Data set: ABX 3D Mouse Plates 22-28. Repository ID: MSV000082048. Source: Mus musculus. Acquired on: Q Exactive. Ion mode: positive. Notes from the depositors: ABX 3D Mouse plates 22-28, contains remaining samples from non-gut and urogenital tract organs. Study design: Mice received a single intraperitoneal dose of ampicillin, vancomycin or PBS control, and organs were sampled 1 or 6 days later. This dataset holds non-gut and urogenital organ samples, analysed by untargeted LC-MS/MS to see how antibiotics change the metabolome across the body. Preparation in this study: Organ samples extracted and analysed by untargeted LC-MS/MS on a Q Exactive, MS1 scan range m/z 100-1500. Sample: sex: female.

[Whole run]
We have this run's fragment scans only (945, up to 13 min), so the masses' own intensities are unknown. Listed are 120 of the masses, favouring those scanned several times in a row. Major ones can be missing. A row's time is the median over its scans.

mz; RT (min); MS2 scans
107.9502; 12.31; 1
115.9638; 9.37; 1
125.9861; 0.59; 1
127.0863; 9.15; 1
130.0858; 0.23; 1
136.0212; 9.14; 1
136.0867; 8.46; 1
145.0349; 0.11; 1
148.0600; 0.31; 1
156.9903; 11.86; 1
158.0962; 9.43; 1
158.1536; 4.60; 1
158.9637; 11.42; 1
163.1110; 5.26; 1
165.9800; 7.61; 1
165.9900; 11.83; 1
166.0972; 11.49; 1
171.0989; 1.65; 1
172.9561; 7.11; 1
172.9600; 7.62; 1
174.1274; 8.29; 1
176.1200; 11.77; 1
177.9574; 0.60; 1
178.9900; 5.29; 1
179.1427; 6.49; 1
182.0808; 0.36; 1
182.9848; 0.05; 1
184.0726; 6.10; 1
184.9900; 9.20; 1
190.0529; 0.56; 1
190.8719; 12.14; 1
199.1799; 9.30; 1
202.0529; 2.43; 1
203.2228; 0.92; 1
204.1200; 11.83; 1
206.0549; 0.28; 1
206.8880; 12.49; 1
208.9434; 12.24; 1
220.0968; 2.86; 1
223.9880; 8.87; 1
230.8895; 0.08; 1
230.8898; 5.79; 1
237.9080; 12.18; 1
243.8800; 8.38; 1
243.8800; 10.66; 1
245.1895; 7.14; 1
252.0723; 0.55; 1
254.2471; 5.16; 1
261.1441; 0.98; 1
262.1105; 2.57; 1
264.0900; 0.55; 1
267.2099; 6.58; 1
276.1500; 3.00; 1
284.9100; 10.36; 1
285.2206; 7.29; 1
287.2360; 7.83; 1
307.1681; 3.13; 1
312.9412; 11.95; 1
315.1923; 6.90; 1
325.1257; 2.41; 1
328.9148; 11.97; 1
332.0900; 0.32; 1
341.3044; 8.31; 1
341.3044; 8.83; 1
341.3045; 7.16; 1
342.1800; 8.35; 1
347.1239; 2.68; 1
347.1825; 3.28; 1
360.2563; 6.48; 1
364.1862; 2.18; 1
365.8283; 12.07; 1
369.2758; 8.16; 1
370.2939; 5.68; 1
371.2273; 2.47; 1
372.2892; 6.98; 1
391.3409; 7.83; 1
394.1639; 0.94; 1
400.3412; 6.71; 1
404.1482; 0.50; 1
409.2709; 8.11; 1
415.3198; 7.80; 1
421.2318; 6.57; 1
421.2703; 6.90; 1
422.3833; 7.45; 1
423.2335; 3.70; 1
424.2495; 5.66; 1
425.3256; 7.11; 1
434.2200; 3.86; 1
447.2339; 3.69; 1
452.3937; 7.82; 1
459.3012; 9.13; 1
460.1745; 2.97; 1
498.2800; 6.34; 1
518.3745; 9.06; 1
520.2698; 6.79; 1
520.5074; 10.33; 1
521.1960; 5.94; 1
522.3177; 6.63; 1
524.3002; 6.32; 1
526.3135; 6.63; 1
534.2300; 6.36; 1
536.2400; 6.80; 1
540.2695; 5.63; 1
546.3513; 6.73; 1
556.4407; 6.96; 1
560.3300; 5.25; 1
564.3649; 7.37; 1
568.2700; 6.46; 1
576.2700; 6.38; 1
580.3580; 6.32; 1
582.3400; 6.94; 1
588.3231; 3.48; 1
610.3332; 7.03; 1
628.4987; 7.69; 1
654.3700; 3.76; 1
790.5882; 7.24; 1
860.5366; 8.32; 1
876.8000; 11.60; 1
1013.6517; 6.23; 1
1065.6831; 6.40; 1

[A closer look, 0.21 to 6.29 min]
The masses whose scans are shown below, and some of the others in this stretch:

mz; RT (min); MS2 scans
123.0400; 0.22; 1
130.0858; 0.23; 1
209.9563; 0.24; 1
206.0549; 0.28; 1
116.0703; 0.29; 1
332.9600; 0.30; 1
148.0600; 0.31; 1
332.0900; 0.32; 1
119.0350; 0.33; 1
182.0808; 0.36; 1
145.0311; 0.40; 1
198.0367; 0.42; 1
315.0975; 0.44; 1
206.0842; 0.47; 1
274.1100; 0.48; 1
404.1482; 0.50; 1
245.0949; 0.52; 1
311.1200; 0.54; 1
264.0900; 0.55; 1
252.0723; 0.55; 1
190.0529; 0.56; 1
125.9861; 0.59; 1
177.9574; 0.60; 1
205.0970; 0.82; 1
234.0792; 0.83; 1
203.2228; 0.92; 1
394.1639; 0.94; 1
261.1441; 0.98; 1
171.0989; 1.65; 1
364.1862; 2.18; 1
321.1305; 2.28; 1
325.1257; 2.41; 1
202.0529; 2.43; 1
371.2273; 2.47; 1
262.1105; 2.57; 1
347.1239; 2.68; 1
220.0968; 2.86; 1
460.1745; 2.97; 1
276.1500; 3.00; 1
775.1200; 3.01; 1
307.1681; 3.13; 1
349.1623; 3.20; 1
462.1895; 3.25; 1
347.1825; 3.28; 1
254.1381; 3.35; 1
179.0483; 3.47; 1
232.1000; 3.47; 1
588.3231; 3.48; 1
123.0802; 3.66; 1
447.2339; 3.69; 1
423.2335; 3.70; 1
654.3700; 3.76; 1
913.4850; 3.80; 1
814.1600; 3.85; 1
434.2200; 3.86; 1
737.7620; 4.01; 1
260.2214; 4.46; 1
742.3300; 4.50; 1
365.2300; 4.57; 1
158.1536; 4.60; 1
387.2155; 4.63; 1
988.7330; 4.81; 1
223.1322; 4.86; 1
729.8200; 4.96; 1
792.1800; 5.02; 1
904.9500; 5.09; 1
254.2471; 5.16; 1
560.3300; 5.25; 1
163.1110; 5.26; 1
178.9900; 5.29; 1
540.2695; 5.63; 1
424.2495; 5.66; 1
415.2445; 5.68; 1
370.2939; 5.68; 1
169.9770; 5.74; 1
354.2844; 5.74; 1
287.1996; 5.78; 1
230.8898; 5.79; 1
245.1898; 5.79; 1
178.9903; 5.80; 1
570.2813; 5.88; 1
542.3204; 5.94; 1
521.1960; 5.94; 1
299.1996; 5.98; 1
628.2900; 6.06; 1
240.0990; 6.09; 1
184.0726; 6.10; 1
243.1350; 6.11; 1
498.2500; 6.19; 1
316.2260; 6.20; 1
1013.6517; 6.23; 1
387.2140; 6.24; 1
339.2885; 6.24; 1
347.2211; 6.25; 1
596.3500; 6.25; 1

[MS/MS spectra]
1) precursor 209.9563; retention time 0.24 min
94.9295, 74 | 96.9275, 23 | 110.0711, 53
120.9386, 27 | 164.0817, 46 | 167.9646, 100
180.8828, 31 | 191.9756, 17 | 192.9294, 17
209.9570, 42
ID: Reads as inorganic or metal-containing ion. (p = 0.80)

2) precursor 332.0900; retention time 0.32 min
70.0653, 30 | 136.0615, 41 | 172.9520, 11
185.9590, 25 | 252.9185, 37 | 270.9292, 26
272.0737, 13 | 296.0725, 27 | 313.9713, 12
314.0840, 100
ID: By mass alone: 136.0615 C5H6N5+, 70.0653 C4H8N+. No formula scored well. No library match.

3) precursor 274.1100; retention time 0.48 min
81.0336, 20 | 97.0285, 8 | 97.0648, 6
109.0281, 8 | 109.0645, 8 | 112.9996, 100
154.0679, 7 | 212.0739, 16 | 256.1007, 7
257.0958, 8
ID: By mass alone: 109.0645 C7H9O+, 109.0281 C6H5O2+, 97.0648 C6H9O+, 97.0285 C5H5O2+, 81.0336 C5H5O+. No formula scored well. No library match.

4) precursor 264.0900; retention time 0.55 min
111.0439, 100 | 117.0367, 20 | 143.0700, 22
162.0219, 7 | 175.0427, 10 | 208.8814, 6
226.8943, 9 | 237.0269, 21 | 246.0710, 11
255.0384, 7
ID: By mass alone: 143.0700 C7H11O3+, 111.0439 C6H7O2+. Tentative formulas, best first: C10H18NO5S+, score 0.26. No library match.

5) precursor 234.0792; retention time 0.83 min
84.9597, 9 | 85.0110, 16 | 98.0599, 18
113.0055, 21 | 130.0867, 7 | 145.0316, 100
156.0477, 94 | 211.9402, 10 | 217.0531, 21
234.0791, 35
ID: Likely formula C9H15NO4S ([M+H]+, ion C9H16NO4S+). (p = 0.90). Likely class: Carboxylic acids and derivatives. A better scan would help confirm this.
Ranked candidates for C9H15NO4S [M+H]+: COC(=O)CCCC1NC(C(=O)O)CS1 (in silico): 0.10; COC1COCCC12NC(C(=O)O)CS2: 0.06; COC(=O)CCC1(C)NC(C(=O)O)CS1 (in silico): 0.04; not listed: 0.80
Peak assignments: 234.0791 = precursor; 217.0531 = C9H13O4S+ (NH3 lost); 156.0477 = C7H10NOS+ (C2H6O3 lost); 145.0316 = C6H9O2S+ (C3H7NO2 lost); 130.0867 = C6H12NO2+ (C3H4O2S lost); 113.0055 = C5H5OS+ (C4H11NO3 lost); 98.0599 = C5H8NO+ (C4H8O3S lost); 85.0110 = C4H5S+ (C5H11NO4 lost)

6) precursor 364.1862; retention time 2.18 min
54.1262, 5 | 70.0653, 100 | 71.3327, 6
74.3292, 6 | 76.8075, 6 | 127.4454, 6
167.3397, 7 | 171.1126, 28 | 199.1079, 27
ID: Likely formula C18H25N3O5 ([M+H]+, ion C18H26N3O5+). (p = 0.88).
Ranked candidates for C18H25N3O5 [M+H]+: Pro-Thr-Phe, CC(O)C(NC(=O)C1CCCN1)C(=O)NC(Cc1ccccc1)C(=O)O: 0.13; O=C(O)C(Cc1ccccc1)NC(=O)C(CCO)NC(=O)C1CCCN1 (in silico): 0.11; Thr-Pro-Phe, CC(O)C(N)C(=O)N1CCCC1C(=O)NC(Cc1ccccc1)C(=O)O: 0.10; not listed: 0.66
Peak assignments: 199.1079 = C9H15N2O3+ (C9H11NO2 lost); 171.1126 = C8H15N2O2+ (C10H11NO3 lost); 70.0653 = C4H8N+

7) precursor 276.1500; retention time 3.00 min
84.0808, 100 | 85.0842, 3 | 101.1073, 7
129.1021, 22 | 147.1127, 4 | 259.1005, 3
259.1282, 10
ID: By mass alone: 129.1021 C6H13N2O+, 101.1073 C5H13N2+, 84.0808 C5H10N+. No formula scored well. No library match.

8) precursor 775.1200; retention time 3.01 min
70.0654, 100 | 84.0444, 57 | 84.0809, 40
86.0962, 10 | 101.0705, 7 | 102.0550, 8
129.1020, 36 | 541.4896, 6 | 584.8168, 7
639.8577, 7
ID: By mass alone: 129.1020 C6H13N2O+, 102.0550 C4H8NO2+, 101.0705 C4H9N2O+, 86.0962 C5H12N+, 84.0809 C5H10N+, 84.0444 C4H6NO+, 70.0654 C4H8N+. No formula scored well. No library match.

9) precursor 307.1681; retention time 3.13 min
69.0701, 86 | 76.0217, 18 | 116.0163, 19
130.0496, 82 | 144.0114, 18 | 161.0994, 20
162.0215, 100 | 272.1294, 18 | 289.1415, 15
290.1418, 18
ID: Likely formula C13H26N2O4S ([M+H]+, ion C13H27N2O4S+). (p = 0.74). Likely class: Carboxylic acids and derivatives.
Ranked candidates for C13H26N2O4S [M+H]+: CCCCCCC(O)CSCC(N)C(=O)NCC(=O)O (in silico): 0.12; not listed: 0.88
Peak assignments: 290.1418 = C13H24NO4S+ (NH3 lost); 162.0215 = C5H8NO3S+ (C8H19NO lost); 161.0994 = C8H17OS+ (C5H10N2O3 lost); 144.0114 = C5H6NO2S+; 130.0496 = C5H8NO3+ (C8H19NOS lost); 116.0163 = C4H6NOS+ (C9H21NO3 lost); 76.0217 = C2H6NS+; 69.0701 = C5H9+

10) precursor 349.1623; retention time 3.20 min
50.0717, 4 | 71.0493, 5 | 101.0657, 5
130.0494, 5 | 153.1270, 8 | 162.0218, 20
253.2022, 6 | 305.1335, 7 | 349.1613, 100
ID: By mass alone: 153.1270 C10H17O+, 130.0494 C5H8NO3+, 71.0493 C4H7O+. No formula scored well. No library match.

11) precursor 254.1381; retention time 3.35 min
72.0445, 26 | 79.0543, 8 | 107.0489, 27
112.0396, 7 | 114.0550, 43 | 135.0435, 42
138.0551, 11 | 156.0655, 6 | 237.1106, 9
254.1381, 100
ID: Ion formula C13H20NO4+; adduct and structure open. (p = 0.95).
Peak assignments: 254.1381 = precursor; 156.0655 = C7H10NO3+ (C6H10O lost); 138.0551 = C7H8NO2+ (C6H12O2 lost); 135.0435 = C8H7O2+ (C5H13NO2 lost); 114.0550 = C5H8NO2+ (C8H12O2 lost); 112.0396 = C5H6NO2+ (C8H14O2 lost); 107.0489 = C7H7O+ (C6H13NO3 lost); 79.0543 = C6H7+ (C7H13NO4 lost); 72.0445 = C3H6NO+ (C10H14O3 lost)

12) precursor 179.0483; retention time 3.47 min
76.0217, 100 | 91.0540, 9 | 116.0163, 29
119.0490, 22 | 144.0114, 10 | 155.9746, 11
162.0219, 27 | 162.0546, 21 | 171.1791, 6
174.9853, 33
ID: Likely Cys-gly, NC(CS)C(=O)NCC(=O)O or a close isomer (C5H10N2O3S, [M+H]+). (p = 0.76). Likely class: Carboxylic acids and derivatives.
Ranked candidates for C5H10N2O3S [M+H]+: Cys-gly, NC(CS)C(=O)NCC(=O)O: 0.42; not listed: 0.58
Peak assignments: 162.0219 = C5H8NO3S+ (NH3 lost); 144.0114 = C5H6NO2S+ (H2O + NH3 lost); 116.0163 = C4H6NOS+ (CH5NO2 lost); 76.0217 = C2H6NS+ (C3H5NO3 lost)

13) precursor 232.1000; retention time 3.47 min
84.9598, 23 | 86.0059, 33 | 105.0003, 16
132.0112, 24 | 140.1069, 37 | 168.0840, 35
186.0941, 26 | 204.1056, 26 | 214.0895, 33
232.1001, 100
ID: Tentative composition C10H18NO3S+. (p = 0.66).
Ranked candidates for C10H17NO3S [M+H]+: CCCCCC(=O)C1NC(C(=O)O)CS1 (in silico): 0.17; not listed: 0.83
Peak assignments: 232.1001 = precursor; 214.0895 = C10H16NO2S+ (H2O lost); 204.1056 = C9H18NO2S+ (CO lost); 186.0941 = C9H16NOS+ (CH2O2 lost); 168.0840 = C9H14NS+ (CH2O2 + H2O lost); 140.1069 = C8H14NO+ (C2H4O2S lost); 132.0112 = C4H6NO2S+ (C6H12O lost); 105.0003 = C3H5O2S+ (C7H13NO lost); 86.0059 = C3H4NS+ (C7H14O3 lost)

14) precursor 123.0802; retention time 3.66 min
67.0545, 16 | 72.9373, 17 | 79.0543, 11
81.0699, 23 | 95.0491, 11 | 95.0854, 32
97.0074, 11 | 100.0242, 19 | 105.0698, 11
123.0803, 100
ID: Ion formula C8H11O+; adduct and structure open. (p = 1.00).
Peak assignments: 123.0803 = precursor; 105.0698 = C8H9+ (H2O lost); 95.0854 = C7H11+ (CO lost); 95.0491 = C6H7O+ (C2H4 lost); 81.0699 = C6H9+ (C2H2O lost); 79.0543 = C6H7+ (C2H4O lost); 67.0545 = C5H7+ (C3H4O lost)

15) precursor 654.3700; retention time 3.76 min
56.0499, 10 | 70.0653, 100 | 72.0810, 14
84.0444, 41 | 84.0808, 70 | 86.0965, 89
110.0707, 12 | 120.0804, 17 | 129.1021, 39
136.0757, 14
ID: By mass alone: 136.0757 C8H10NO+, 129.1021 C6H13N2O+, 120.0804 C8H10N+, 110.0707 C5H8N3+, 86.0965 C5H12N+, 84.0808 C5H10N+, 84.0444 C4H6NO+, 72.0810 C4H10N+, 70.0653 C4H8N+, 56.0499 C3H6N+. Tentative formulas, best first: C31H52N5O10+, score 0.09. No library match.

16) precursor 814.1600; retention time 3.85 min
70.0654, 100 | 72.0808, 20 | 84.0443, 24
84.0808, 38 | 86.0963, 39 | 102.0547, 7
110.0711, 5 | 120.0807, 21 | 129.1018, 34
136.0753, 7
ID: By mass alone: 136.0753 C8H10NO+, 129.1018 C6H13N2O+, 120.0807 C8H10N+, 110.0711 C5H8N3+, 102.0547 C4H8NO2+, 86.0963 C5H12N+, 84.0808 C5H10N+, 84.0443 C4H6NO+, 72.0808 C4H10N+, 70.0654 C4H8N+. No formula scored well. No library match.

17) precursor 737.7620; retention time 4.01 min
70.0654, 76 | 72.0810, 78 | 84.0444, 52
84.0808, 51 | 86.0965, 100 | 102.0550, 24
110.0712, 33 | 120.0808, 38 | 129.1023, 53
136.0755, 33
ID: By mass alone: 136.0755 C8H10NO+, 129.1023 C6H13N2O+, 120.0808 C8H10N+, 110.0712 C5H8N3+, 102.0550 C4H8NO2+, 86.0965 C5H12N+, 84.0808 C5H10N+, 84.0444 C4H6NO+, 72.0810 C4H10N+, 70.0654 C4H8N+. Tentative formulas, best first: C51H97N2+, score 0.25. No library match.

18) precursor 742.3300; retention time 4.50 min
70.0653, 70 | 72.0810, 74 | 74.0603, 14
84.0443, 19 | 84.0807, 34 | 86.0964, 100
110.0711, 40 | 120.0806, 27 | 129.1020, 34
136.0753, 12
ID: By mass alone: 136.0753 C8H10NO+, 129.1020 C6H13N2O+, 120.0806 C8H10N+, 110.0711 C5H8N3+, 86.0964 C5H12N+, 84.0807 C5H10N+, 84.0443 C4H6NO+, 74.0603 C3H8NO+, 72.0810 C4H10N+, 70.0653 C4H8N+. No formula scored well. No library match.

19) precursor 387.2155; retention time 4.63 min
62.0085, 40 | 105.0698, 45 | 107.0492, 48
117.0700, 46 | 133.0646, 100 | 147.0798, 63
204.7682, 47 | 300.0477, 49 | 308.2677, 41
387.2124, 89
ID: Ion formula C23H31O5+; adduct and structure open. (p = 0.92).
Peak assignments: 387.2124 = precursor; 147.0798 = C10H11O+; 133.0646 = C9H9O+; 117.0700 = C9H9+; 107.0492 = C7H7O+; 105.0698 = C8H9+

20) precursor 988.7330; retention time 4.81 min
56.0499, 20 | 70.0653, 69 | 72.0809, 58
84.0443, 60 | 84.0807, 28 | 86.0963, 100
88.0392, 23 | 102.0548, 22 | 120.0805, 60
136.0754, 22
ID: By mass alone: 136.0754 C8H10NO+, 120.0805 C8H10N+, 102.0548 C4H8NO2+, 88.0392 C3H6NO2+, 86.0963 C5H12N+, 84.0807 C5H10N+, 84.0443 C4H6NO+, 72.0809 C4H10N+, 70.0653 C4H8N+, 56.0499 C3H6N+. No formula scored well. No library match.

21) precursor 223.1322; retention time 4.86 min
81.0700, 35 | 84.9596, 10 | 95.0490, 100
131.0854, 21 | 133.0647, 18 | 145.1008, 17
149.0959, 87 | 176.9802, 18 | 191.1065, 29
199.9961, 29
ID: Ion formula C13H19O3+; adduct and structure open. (p = 1.00).
Peak assignments: 191.1065 = C12H15O2+ (CH4O lost); 149.0959 = C10H13O+ (C3H6O2 lost); 145.1008 = C11H13+ (C2H6O3 lost); 133.0647 = C9H9O+ (C4H10O2 lost); 131.0854 = C10H11+ (C3H8O3 lost); 95.0490 = C6H7O+ (C7H12O2 lost); 81.0700 = C6H9+ (C7H10O3 lost)

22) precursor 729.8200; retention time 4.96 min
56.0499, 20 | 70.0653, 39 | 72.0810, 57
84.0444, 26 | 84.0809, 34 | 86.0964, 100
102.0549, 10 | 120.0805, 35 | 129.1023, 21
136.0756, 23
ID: By mass alone: 136.0756 C8H10NO+, 129.1023 C6H13N2O+, 120.0805 C8H10N+, 102.0549 C4H8NO2+, 86.0964 C5H12N+, 84.0809 C5H10N+, 84.0444 C4H6NO+, 72.0810 C4H10N+, 70.0653 C4H8N+, 56.0499 C3H6N+. No formula scored well. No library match.

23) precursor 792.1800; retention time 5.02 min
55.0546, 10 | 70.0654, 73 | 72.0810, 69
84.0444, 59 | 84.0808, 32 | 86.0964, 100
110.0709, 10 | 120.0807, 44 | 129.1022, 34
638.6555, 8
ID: By mass alone: 129.1022 C6H13N2O+, 120.0807 C8H10N+, 110.0709 C5H8N3+, 86.0964 C5H12N+, 84.0808 C5H10N+, 84.0444 C4H6NO+, 72.0810 C4H10N+, 70.0654 C4H8N+, 55.0546 C4H7+. No formula scored well. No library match.

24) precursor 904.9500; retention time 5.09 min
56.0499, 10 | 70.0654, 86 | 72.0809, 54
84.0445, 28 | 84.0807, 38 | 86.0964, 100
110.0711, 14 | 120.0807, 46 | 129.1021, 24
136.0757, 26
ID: By mass alone: 136.0757 C8H10NO+, 129.1021 C6H13N2O+, 120.0807 C8H10N+, 110.0711 C5H8N3+, 86.0964 C5H12N+, 84.0807 C5H10N+, 84.0445 C4H6NO+, 72.0809 C4H10N+, 70.0654 C4H8N+, 56.0499 C3H6N+. No formula scored well. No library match.

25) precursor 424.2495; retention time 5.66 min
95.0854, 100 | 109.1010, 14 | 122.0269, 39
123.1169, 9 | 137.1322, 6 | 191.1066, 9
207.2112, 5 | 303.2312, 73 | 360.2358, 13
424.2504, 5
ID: Tentative composition C23H38NO4S+. (p = 0.75).
Peak assignments: 424.2504 = precursor; 360.2358 = C22H34NOS+ (CH2O2 + H2O lost); 303.2312 = C20H31O2+ (C3H7NO2S lost); 207.2112 = C15H27+; 191.1066 = C12H15O2+; 137.1322 = C10H17+; 123.1169 = C9H15+; 122.0269 = C3H8NO2S+; 109.1010 = C8H13+; 95.0854 = C7H11+

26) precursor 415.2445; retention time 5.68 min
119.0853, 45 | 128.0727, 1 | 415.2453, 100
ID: Ion formula C23H36NaO5+; adduct and structure open. This ion alone may not settle the call. (p = 0.97).
Peak assignments: 415.2453 = precursor; 119.0853 = C9H11+

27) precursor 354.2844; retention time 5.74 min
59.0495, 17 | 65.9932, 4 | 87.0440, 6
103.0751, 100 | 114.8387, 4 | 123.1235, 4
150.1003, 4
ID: Likely formula C17H36O6 ([M+NH4]+, ion C17H40NO6+). (p = 0.92). Likely class: Organooxygen compounds.
Ranked candidates for C17H36O6 [M+NH4]+: CCCCOCCOCCOCOCCOCCOCCCC: 0.42; not listed: 0.58
Peak assignments: 103.0751 = C5H11O2+; 87.0440 = C4H7O2+; 59.0495 = C3H7O+

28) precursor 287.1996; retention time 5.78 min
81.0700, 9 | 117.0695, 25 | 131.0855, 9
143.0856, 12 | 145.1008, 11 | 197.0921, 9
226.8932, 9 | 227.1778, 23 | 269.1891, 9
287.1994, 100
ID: Ion formula C19H27O2+; adduct and structure open. (p = 0.99).
Peak assignments: 287.1994 = precursor; 269.1891 = C19H25O+ (H2O lost); 145.1008 = C11H13+ (C8H14O2 lost); 143.0856 = C11H11+ (C8H16O2 lost); 131.0855 = C10H11+ (C9H16O2 lost); 117.0695 = C9H9+ (C10H18O2 lost); 81.0700 = C6H9+

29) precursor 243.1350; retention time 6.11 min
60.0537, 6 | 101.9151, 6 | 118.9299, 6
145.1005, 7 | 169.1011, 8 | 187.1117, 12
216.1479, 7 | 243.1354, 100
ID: Ion formula C14H20NaO2+; adduct and structure open. This ion alone may not settle the call. (p = 0.97).
Peak assignments: 243.1354 = precursor; 187.1117 = C13H15O+; 169.1011 = C13H13+; 145.1005 = C11H13+ (C3H7NaO2 lost)

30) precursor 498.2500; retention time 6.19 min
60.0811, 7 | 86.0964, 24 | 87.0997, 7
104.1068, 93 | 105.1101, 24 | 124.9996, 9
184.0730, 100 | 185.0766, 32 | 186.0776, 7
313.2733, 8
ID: By mass alone: 104.1068 C5H14NO+, 86.0964 C5H12N+, 60.0811 C3H10N+. No formula scored well. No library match.

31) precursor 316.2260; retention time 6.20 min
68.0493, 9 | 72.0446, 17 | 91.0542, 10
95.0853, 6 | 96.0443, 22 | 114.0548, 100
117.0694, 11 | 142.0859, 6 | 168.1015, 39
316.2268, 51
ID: Tentative composition C20H30NO2+. (p = 0.76).
Peak assignments: 316.2268 = precursor; 168.1015 = C9H14NO2+ (C11H16 lost); 142.0859 = C7H12NO2+ (C13H18 lost); 117.0694 = C9H9+ (C11H21NO2 lost); 114.0548 = C5H8NO2+; 96.0443 = C5H6NO+; 95.0853 = C7H11+; 91.0542 = C7H7+; 72.0446 = C3H6NO+; 68.0493 = C4H6N+

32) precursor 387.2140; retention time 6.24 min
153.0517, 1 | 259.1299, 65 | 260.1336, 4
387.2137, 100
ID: Likely formula C21H32O5 ([M+Na]+, ion C21H32NaO5+). (p = 0.95).
Peak assignments: 387.2137 = precursor; 259.1299 = C14H20NaO3+ (C7H12O2 lost)

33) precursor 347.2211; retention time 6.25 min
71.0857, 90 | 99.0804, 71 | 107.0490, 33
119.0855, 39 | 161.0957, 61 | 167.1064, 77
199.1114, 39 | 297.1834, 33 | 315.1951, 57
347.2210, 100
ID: Ion formula C21H31O4+; adduct and structure open. (p = 1.00).
Peak assignments: 347.2210 = precursor; 315.1951 = C20H27O3+ (CH4O lost); 297.1834 = C20H25O2+; 199.1114 = C14H15O+ (C7H16O3 lost); 167.1064 = C10H15O2+ (C11H16O2 lost); 161.0957 = C11H13O+ (C10H18O3 lost); 119.0855 = C9H11+; 107.0490 = C7H7O+; 99.0804 = C6H11O+; 71.0857 = C5H11+

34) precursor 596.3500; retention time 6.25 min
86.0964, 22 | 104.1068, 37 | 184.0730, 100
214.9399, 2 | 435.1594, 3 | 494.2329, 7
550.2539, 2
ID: By mass alone: 104.1068 C5H14NO+, 86.0964 C5H12N+. No formula scored well. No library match.

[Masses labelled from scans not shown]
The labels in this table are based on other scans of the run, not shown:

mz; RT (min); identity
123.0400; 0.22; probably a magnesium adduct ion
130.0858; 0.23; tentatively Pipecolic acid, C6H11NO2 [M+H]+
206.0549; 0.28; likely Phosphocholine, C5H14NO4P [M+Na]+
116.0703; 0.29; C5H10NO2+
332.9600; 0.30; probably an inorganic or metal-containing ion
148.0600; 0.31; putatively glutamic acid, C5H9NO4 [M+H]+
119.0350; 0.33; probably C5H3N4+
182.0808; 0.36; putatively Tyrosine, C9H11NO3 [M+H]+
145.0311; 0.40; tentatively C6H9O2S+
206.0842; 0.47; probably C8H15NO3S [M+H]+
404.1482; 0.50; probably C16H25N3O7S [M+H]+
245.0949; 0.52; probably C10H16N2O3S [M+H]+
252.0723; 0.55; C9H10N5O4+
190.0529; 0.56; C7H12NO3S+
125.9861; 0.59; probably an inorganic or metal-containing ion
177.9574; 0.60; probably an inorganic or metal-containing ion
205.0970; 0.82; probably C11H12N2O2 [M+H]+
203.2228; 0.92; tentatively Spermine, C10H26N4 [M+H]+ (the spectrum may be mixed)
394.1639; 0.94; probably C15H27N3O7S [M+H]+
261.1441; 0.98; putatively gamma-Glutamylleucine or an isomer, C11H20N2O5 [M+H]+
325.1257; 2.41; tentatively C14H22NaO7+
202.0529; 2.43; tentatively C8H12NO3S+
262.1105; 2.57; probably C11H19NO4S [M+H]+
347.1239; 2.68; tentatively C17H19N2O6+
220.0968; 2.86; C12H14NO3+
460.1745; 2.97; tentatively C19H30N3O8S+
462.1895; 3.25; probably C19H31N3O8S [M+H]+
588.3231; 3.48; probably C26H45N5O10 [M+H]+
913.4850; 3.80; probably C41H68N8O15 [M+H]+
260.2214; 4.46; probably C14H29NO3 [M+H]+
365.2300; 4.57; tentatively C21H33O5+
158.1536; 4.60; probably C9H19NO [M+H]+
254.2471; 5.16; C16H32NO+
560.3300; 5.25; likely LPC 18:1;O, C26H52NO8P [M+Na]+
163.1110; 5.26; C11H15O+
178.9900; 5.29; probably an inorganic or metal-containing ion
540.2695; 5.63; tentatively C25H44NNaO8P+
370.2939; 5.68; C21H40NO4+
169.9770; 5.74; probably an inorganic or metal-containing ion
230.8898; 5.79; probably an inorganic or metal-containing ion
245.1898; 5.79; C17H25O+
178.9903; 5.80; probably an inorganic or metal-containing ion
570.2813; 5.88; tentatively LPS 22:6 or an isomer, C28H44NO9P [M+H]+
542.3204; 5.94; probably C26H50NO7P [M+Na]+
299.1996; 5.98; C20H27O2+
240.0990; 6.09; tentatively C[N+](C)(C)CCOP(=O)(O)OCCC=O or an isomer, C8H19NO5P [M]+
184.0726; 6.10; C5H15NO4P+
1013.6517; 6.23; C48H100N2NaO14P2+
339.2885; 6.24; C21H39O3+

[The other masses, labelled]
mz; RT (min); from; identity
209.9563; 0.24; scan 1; probably an inorganic or metal-containing ion
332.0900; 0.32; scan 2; no label
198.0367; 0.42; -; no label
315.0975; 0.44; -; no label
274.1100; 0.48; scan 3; no label
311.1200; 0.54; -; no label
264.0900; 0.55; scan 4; no label
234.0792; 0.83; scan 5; probably C9H15NO4S [M+H]+
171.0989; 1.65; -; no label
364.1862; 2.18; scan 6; probably C18H25N3O5 [M+H]+
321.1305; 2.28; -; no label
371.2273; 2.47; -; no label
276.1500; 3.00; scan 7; no label
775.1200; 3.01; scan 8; no label
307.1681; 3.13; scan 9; probably C13H26N2O4S [M+H]+
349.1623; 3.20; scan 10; no label
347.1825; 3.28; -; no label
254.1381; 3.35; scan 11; C13H20NO4+
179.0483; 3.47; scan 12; likely Cys-gly or an isomer, C5H10N2O3S [M+H]+
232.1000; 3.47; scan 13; tentatively C10H18NO3S+
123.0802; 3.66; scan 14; C8H11O+
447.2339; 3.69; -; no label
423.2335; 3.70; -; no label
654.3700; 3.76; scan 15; no label
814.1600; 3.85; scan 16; no label
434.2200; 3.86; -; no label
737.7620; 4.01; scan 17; no label
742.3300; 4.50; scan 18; no label
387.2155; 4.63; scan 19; C23H31O5+
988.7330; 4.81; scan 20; no label
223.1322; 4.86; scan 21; C13H19O3+
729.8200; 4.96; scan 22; no label
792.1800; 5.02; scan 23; no label
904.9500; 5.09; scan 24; no label
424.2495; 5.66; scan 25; tentatively C23H38NO4S+
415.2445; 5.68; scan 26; probably C23H36NaO5+
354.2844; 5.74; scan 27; probably C17H36O6 [M+NH4]+
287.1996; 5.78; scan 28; C19H27O2+
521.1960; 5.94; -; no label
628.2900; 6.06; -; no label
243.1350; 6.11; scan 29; probably C14H20NaO2+
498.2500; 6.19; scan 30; no label
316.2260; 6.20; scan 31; tentatively C20H30NO2+
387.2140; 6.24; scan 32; probably C21H32O5 [M+Na]+
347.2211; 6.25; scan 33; C21H31O4+
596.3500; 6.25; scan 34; no label